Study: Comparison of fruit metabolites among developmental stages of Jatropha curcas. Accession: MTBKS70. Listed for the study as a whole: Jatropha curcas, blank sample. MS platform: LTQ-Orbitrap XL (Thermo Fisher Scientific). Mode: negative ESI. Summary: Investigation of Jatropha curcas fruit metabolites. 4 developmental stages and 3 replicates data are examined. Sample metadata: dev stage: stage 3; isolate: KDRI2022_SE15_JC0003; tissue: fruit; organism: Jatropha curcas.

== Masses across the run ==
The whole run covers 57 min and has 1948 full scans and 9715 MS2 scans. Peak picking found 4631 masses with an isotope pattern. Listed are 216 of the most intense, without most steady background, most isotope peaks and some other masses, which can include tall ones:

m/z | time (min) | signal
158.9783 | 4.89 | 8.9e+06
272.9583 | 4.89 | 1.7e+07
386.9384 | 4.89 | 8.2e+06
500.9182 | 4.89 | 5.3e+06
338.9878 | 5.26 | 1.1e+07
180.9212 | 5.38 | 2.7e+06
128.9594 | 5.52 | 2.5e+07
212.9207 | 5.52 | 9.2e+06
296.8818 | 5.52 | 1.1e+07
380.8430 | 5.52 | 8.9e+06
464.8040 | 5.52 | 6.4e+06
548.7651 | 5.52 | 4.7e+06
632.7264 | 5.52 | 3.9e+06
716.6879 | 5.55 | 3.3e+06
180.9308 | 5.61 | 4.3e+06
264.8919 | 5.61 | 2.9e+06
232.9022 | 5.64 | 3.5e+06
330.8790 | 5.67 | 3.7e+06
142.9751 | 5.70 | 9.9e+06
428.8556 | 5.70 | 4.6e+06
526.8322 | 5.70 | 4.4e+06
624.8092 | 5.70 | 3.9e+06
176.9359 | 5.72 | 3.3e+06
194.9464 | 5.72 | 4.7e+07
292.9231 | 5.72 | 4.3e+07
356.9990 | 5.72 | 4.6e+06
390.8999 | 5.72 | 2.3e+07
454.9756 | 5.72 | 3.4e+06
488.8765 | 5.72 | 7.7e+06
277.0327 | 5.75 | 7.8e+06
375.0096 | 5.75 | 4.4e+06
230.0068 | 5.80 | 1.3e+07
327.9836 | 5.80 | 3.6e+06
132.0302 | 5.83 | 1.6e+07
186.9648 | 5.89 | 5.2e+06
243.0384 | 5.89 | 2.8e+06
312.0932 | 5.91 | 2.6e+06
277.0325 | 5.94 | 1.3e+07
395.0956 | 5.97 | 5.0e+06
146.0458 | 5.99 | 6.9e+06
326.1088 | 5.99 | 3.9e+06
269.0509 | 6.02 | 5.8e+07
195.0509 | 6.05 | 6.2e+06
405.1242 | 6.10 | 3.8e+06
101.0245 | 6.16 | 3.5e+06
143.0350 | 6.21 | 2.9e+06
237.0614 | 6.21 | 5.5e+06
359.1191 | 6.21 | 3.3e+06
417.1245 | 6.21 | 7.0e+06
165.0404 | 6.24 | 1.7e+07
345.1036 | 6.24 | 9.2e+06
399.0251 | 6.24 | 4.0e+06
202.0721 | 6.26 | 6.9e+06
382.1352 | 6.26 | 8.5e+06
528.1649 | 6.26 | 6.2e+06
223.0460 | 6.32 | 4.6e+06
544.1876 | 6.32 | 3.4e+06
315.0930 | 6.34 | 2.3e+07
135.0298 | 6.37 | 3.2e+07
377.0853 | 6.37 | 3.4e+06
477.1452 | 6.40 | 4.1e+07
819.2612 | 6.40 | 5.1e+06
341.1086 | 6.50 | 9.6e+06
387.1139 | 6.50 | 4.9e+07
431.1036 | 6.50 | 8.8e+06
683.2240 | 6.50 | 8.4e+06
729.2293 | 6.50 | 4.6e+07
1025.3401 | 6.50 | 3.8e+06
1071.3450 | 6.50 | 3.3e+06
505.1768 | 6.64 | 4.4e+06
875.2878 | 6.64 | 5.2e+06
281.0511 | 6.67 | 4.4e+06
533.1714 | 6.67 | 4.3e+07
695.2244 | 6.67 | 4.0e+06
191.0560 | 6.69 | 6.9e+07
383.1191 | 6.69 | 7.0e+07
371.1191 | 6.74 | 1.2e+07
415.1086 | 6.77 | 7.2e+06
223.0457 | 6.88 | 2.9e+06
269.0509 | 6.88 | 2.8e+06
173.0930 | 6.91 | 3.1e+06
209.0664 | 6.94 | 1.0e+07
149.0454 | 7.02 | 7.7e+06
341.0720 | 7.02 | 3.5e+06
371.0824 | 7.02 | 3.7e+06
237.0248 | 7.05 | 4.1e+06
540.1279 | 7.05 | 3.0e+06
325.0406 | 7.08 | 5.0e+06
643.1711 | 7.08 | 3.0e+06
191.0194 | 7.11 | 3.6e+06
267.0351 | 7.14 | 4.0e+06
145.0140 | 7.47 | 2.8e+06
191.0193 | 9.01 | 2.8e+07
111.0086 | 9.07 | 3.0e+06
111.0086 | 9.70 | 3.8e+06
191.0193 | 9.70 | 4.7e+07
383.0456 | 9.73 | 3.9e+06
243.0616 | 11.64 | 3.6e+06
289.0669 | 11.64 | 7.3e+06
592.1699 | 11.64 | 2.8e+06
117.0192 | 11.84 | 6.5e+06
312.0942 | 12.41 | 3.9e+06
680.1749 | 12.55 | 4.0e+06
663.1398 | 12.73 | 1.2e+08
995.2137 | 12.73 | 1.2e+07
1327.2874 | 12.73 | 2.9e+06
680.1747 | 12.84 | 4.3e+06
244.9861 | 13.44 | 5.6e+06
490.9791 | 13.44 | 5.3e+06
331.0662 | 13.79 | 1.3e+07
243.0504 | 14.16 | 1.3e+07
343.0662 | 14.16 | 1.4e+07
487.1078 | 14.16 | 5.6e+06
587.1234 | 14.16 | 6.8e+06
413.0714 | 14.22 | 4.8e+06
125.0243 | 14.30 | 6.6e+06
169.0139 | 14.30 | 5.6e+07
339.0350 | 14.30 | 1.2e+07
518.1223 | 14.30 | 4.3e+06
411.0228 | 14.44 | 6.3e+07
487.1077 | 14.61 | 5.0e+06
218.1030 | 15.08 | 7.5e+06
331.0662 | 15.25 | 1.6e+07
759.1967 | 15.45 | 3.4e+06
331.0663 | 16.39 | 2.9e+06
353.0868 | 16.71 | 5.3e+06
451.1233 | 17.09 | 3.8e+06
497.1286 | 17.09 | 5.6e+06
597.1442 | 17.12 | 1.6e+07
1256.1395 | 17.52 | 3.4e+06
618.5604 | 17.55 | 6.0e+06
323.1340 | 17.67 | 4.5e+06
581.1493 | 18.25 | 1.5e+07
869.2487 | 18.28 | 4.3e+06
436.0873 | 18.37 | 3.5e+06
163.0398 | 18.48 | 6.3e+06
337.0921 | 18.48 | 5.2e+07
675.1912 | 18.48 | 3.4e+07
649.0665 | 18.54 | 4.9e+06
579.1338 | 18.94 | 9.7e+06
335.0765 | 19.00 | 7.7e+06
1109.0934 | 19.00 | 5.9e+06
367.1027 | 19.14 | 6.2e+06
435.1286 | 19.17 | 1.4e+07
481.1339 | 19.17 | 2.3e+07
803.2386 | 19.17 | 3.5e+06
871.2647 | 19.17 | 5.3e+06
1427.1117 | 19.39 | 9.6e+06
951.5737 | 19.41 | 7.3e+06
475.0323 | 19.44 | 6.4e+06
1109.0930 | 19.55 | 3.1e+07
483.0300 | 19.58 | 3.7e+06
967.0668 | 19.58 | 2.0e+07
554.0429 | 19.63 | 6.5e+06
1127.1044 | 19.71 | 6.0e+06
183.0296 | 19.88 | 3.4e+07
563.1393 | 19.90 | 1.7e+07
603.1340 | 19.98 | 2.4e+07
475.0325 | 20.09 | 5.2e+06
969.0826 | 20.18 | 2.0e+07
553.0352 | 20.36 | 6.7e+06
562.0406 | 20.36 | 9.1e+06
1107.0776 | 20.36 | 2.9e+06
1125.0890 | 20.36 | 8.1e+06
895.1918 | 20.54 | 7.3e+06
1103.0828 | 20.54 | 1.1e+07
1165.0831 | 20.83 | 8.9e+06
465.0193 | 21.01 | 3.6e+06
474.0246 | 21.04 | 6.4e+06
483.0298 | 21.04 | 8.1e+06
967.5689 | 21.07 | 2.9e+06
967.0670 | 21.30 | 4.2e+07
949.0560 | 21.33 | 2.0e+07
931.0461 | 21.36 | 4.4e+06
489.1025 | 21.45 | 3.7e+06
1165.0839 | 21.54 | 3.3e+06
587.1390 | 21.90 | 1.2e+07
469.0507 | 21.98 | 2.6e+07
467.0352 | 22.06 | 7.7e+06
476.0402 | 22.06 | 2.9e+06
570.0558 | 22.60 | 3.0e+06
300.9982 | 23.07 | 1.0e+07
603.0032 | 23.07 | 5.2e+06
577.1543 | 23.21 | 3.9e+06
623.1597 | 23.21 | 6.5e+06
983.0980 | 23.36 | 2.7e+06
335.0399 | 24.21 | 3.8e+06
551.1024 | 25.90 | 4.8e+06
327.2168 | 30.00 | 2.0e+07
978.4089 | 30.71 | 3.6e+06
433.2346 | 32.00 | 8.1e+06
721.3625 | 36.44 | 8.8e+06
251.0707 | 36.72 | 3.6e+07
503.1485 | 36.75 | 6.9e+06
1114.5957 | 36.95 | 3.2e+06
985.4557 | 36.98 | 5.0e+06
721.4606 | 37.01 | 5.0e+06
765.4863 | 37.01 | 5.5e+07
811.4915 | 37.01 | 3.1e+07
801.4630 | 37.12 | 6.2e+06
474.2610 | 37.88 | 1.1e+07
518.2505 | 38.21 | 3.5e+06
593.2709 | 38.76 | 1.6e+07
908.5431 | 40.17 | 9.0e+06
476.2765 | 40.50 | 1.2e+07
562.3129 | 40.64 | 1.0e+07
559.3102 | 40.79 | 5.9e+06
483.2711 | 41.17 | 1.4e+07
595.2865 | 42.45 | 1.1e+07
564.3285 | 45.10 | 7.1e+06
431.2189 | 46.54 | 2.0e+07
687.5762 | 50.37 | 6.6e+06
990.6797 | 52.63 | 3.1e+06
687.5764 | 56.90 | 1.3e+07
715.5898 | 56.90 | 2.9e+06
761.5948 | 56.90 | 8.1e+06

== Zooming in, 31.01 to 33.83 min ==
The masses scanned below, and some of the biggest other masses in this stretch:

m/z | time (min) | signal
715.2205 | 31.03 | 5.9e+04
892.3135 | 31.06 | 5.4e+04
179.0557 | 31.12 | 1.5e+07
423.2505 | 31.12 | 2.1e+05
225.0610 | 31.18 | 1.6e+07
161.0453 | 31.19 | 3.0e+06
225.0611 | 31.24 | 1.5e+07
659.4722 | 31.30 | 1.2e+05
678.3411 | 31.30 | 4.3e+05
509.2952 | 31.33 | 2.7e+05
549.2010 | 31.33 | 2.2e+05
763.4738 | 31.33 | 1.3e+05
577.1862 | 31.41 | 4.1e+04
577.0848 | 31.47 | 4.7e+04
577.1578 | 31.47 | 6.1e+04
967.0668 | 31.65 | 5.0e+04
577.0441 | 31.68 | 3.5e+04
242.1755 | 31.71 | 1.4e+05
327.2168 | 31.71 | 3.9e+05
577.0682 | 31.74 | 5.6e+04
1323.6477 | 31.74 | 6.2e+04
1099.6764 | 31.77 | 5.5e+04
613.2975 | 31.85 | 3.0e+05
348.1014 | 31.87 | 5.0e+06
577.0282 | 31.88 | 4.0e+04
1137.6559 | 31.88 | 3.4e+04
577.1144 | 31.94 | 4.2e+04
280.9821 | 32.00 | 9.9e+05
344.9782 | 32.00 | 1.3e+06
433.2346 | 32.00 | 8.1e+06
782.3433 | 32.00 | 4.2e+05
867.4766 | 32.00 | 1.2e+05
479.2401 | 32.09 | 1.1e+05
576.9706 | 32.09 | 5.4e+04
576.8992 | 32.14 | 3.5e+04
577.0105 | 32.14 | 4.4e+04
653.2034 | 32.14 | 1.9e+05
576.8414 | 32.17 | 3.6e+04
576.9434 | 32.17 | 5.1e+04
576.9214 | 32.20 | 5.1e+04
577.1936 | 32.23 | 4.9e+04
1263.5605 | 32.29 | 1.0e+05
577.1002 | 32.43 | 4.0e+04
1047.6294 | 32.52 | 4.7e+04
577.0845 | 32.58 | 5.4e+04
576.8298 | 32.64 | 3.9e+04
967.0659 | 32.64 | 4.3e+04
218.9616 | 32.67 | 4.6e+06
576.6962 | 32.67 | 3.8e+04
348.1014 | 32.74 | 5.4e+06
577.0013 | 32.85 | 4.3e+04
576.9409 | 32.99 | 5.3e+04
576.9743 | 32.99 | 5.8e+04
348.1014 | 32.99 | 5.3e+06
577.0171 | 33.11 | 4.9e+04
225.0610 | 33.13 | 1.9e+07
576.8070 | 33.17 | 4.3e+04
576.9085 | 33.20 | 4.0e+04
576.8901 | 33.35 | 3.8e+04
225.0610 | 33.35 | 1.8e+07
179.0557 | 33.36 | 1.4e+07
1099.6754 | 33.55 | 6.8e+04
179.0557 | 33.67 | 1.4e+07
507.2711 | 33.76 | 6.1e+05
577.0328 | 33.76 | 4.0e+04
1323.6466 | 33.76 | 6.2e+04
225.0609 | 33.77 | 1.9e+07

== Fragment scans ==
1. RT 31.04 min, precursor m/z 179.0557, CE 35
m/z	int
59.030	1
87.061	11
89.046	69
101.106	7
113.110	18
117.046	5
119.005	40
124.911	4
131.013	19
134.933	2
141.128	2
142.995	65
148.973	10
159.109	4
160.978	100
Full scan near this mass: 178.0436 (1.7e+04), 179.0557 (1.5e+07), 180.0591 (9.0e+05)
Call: Best ion formula, uncertain: C6H11O6-. This scan alone may not settle the call. Some main peaks are unassigned, so the spectrum may be mixed.

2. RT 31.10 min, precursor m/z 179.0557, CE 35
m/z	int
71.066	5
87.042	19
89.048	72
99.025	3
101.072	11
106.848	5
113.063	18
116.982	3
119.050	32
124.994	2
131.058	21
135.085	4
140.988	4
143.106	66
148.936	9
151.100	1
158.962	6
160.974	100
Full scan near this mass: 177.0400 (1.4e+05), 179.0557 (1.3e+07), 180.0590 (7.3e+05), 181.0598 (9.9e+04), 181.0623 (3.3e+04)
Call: Best ion formula, uncertain: C6H11O6-. This scan alone may not settle the call. Some main peaks are unassigned, so the spectrum may be mixed.

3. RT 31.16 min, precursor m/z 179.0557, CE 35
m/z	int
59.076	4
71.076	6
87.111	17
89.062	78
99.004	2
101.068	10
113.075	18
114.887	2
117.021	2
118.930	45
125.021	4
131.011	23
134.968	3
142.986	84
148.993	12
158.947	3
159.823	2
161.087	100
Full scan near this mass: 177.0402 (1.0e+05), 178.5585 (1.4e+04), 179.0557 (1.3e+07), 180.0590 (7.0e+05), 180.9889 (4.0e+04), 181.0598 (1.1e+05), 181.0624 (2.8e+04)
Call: Best ion formula, uncertain: C6H11O6-. This scan alone may not settle the call. Some main peaks are unassigned, so the spectrum may be mixed.

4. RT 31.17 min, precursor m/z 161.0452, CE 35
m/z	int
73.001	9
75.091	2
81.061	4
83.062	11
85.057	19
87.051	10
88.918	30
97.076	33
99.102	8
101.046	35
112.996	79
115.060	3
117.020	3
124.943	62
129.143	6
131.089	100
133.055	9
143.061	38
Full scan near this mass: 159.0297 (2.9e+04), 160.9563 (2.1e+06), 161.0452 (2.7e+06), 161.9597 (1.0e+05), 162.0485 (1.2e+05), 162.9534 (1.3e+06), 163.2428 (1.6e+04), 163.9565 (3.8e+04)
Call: Best ion formula, uncertain: C6H9O5-. This ion alone may not settle the call. Some main peaks are unassigned, so the spectrum may be mixed.

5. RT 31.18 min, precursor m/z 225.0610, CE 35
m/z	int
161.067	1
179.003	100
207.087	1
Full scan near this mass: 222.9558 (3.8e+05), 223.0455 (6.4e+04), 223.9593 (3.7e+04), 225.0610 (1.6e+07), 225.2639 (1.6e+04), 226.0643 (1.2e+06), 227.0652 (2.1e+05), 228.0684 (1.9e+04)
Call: Best ion formula, uncertain: C7H13O8-. This ion alone may not settle the call. Some main peaks are unassigned, so the spectrum may be mixed.

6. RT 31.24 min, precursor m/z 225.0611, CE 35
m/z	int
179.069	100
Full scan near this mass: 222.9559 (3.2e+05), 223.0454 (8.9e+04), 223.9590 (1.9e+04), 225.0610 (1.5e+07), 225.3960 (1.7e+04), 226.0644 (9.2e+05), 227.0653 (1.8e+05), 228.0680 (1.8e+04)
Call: Best ion formula, uncertain: C7H13O8-. This ion alone may not settle the call. Some main peaks are unassigned, so the spectrum may be mixed.

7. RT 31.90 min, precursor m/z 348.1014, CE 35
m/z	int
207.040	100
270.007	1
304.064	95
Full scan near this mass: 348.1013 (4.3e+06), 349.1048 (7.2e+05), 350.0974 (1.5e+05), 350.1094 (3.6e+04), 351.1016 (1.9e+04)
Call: [M-H]- of C16H19N3O4S; a weak lead is Ampicillin, CC1(C)SC2C(NC(=O)C(N)c3ccccc3)C(=O)N2C1C(=O)O or something close to it. This scan alone may not settle the call. Estimated probability 0.68.
Annotated peaks:
- 304.064 C15H14NO4S-
- 207.040 C9H7N2O4-

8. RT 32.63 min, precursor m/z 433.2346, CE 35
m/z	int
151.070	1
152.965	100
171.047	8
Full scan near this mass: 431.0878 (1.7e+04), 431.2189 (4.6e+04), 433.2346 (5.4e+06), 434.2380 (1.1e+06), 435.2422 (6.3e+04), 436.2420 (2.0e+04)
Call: Best ion formula, uncertain: C21H38O7P-. This scan alone may not settle the call. Some main peaks are unassigned, so the spectrum may be mixed.

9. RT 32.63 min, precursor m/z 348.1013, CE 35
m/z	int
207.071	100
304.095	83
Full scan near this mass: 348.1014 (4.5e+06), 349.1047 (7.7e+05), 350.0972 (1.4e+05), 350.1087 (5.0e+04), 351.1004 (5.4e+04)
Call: Best ion formula, uncertain: C16H18N3O4S-. This scan alone may not settle the call.

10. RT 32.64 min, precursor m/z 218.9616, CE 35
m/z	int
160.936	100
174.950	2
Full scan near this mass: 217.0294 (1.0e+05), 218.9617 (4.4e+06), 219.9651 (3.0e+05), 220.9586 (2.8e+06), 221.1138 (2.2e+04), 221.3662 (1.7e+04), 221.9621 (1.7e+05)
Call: Best ion formula, uncertain: C8H5Cl2O3-. Some main peaks are unassigned, so the spectrum may be mixed.

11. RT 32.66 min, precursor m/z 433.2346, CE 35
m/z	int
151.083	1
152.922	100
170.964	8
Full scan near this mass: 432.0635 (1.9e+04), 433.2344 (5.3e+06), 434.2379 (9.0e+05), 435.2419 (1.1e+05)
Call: Best ion formula, uncertain: C21H38O7P-. This scan alone may not settle the call. Some main peaks are unassigned, so the spectrum may be mixed.

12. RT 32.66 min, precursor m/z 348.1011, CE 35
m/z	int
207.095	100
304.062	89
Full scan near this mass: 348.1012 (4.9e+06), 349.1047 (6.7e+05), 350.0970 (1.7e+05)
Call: [M-H]- of C16H19N3O4S; a weak lead is Ampicillin, CC1(C)SC2C(NC(=O)C(N)c3ccccc3)C(=O)N2C1C(=O)O or something close to it. This scan alone may not settle the call. Estimated probability 0.56.
Annotated peaks:
- 304.062 C15H14NO4S-

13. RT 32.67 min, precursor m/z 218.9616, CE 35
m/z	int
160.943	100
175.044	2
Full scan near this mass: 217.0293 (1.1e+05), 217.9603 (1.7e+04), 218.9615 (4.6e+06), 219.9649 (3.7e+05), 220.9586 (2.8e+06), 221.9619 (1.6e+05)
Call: Best ion formula, uncertain: C8H5Cl2O3-. This scan alone may not settle the call. Some main peaks are unassigned, so the spectrum may be mixed.

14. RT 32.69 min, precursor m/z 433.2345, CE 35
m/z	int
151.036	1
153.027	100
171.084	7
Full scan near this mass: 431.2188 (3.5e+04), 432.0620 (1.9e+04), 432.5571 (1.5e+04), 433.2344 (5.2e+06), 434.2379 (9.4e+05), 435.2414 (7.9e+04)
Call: Best ion formula, uncertain: C21H38O7P-. This scan alone may not settle the call. Some main peaks are unassigned, so the spectrum may be mixed.

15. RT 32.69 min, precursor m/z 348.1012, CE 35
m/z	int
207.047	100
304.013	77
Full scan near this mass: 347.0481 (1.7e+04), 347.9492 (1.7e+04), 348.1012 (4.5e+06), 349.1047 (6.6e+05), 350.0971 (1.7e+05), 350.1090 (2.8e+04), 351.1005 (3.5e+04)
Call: [M-H]- of C16H19N3O4S; a weak lead is Ampicillin, CC1(C)SC2C(NC(=O)C(N)c3ccccc3)C(=O)N2C1C(=O)O or something close to it. This scan alone may not settle the call. Estimated probability 0.56.

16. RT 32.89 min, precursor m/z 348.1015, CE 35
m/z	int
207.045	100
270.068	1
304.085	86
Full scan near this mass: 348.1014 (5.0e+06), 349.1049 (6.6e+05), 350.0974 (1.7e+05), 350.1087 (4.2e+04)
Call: [M-H]- of C16H19N3O4S; a weak lead is Ampicillin, CC1(C)SC2C(NC(=O)C(N)c3ccccc3)C(=O)N2C1C(=O)O or something close to it. This scan alone may not settle the call. Estimated probability 0.56.

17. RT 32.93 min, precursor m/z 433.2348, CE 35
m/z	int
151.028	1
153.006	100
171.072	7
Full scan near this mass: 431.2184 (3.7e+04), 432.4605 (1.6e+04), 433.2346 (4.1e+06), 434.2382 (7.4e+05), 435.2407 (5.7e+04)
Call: Best ion formula, uncertain: C21H38O7P-. This scan alone may not settle the call. Some main peaks are unassigned, so the spectrum may be mixed.

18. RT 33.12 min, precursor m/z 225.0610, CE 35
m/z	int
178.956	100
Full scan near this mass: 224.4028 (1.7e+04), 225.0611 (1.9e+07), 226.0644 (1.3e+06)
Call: Best ion formula, uncertain: C7H13O8-. This scan alone may not settle the call. Some main peaks are unassigned, so the spectrum may be mixed.

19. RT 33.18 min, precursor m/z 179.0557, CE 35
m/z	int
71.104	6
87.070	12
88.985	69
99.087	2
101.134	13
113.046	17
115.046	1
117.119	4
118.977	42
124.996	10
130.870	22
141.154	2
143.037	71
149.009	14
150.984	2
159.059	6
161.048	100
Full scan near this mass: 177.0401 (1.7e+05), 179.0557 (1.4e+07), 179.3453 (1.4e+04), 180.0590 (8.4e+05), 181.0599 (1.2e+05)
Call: Best ion formula, uncertain: C6H11O6-. This scan alone may not settle the call.

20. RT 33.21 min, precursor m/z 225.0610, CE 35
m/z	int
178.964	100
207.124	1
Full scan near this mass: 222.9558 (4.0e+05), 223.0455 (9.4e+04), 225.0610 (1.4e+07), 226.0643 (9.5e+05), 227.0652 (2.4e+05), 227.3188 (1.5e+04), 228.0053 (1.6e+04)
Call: Best ion formula, uncertain: C7H13O8-. This scan alone may not settle the call. Some main peaks are unassigned, so the spectrum may be mixed.

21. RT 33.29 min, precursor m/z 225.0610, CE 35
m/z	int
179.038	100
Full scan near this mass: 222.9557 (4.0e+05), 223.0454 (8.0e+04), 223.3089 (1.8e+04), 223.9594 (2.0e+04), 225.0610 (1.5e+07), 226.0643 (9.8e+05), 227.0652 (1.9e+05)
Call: Best ion formula, uncertain: C7H13O8-. This ion alone may not settle the call. Some main peaks are unassigned, so the spectrum may be mixed.

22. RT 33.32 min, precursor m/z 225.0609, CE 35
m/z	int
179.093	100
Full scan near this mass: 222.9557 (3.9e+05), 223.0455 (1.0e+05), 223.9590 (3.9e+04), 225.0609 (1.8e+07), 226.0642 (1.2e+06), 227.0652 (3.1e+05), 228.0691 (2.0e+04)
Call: Best ion formula, uncertain: C7H13O8-. This ion alone may not settle the call. Some main peaks are unassigned, so the spectrum may be mixed.

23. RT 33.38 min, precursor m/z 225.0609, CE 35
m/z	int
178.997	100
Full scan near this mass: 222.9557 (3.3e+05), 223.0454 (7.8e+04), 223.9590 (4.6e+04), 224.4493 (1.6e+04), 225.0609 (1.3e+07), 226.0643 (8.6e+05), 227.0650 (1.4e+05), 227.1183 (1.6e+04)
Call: Best ion formula, uncertain: C7H13O8-. This ion alone may not settle the call. Some main peaks are unassigned, so the spectrum may be mixed.

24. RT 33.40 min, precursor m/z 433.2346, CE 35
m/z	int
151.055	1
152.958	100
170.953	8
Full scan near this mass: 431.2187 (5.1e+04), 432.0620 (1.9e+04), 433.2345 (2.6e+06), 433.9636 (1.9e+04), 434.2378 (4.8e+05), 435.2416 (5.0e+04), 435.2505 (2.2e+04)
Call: Best ion formula, uncertain: C21H38O7P-. This scan alone may not settle the call. Some main peaks are unassigned, so the spectrum may be mixed.

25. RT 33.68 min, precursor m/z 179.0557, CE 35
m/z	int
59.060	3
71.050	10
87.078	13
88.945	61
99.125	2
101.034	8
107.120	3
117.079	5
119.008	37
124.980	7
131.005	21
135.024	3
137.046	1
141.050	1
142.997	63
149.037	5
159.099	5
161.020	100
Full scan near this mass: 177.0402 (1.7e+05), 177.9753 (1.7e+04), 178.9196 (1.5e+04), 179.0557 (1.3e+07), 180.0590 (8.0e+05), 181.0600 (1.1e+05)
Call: Best ion formula, uncertain: C6H11O6-. This ion alone may not settle the call. Some main peaks are unassigned, so the spectrum may be mixed.

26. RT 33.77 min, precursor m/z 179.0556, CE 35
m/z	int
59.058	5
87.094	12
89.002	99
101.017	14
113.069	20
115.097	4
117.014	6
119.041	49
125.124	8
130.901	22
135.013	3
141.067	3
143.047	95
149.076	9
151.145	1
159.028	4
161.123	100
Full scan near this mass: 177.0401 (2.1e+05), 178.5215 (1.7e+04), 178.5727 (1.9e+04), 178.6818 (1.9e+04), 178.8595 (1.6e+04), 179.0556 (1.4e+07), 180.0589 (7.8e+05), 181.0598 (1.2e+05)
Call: Best ion formula, uncertain: C6H11O6-. This ion alone may not settle the call. Some main peaks are unassigned, so the spectrum may be mixed.

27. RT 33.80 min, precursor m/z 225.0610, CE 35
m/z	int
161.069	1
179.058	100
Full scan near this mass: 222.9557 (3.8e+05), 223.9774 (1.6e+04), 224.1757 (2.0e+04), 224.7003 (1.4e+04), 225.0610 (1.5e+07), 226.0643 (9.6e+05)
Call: Best ion formula, uncertain: C7H13O8-. This scan alone may not settle the call.

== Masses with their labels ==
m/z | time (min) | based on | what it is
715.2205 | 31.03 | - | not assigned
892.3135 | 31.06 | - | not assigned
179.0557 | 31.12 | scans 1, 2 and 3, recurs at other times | tentatively C6H11O6- (the spectrum may be mixed) (perhaps background, or a peak's tail)
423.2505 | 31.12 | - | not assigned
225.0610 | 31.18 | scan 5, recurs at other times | tentatively C7H13O8- (the spectrum may be mixed) (perhaps background, or a peak's tail)
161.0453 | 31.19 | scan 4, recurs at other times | tentatively C6H9O5- (the spectrum may be mixed) (perhaps background, or a peak's tail)
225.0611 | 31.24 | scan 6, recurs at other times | tentatively C7H13O8- (the spectrum may be mixed) (perhaps background, or a peak's tail)
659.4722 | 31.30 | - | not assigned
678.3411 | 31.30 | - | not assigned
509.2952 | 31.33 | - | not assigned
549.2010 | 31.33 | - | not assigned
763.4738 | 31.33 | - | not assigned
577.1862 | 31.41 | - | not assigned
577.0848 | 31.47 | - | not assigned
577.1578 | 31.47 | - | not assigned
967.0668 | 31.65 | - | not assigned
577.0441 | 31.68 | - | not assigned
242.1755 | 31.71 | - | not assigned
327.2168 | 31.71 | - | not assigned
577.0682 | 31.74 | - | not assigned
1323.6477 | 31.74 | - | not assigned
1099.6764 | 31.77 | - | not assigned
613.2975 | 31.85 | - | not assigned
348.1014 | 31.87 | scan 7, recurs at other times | tentatively Ampicillin or an isomer, C16H19N3O4S [M-H]- (perhaps background, or a peak's tail)
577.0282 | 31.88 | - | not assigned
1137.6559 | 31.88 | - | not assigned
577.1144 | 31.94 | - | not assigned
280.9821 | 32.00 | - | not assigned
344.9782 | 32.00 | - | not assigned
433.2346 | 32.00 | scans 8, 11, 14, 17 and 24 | tentatively C21H38O7P- (the spectrum may be mixed), which with 479.2401 and 867.4766 fits [M-H]- of C21H39O7P
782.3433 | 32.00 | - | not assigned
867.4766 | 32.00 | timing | probably [2M-H]- of the molecule that gives 433.2346 (tentatively C21H39O7P)
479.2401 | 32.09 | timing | probably [M+HCOO]- of the molecule that gives 433.2346 (tentatively C21H39O7P)
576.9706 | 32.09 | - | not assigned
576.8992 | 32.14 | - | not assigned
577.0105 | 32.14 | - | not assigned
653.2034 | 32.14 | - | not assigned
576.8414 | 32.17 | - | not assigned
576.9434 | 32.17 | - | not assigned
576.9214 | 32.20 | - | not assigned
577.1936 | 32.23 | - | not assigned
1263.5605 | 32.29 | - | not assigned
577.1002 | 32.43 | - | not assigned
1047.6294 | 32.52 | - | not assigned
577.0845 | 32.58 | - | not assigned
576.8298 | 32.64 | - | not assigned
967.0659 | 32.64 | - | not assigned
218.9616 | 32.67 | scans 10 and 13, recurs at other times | tentatively C8H5Cl2O3- (the spectrum may be mixed) (perhaps background, or a peak's tail)
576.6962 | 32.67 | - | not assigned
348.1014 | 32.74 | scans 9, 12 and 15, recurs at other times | tentatively Ampicillin or an isomer, C16H19N3O4S [M-H]- (perhaps background, or a peak's tail)
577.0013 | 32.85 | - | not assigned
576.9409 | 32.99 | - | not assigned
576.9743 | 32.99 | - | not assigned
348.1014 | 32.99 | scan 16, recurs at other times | tentatively Ampicillin or an isomer, C16H19N3O4S [M-H]- (perhaps background, or a peak's tail)
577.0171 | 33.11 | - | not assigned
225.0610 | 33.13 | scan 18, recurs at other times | tentatively C7H13O8- (the spectrum may be mixed) (perhaps background, or a peak's tail)
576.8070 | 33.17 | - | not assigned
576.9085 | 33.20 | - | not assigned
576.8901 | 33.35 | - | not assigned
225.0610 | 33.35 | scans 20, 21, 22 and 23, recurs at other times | tentatively C7H13O8- (the spectrum may be mixed) (perhaps background, or a peak's tail)
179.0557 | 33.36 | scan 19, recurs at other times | tentatively C6H11O6- (perhaps background, or a peak's tail)
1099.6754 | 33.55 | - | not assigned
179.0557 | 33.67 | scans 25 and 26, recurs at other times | tentatively C6H11O6- (the spectrum may be mixed) (perhaps background, or a peak's tail)
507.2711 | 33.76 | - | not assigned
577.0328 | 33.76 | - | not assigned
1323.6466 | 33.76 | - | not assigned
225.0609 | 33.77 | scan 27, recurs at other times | tentatively C7H13O8- (perhaps background, or a peak's tail)

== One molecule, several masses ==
- At 32.00 min, 3 masses probably come from one molecule, C21H39O7P: 433.2346 [M-H]-, 479.2401 [M+HCOO]- and 867.4766 [2M-H]-.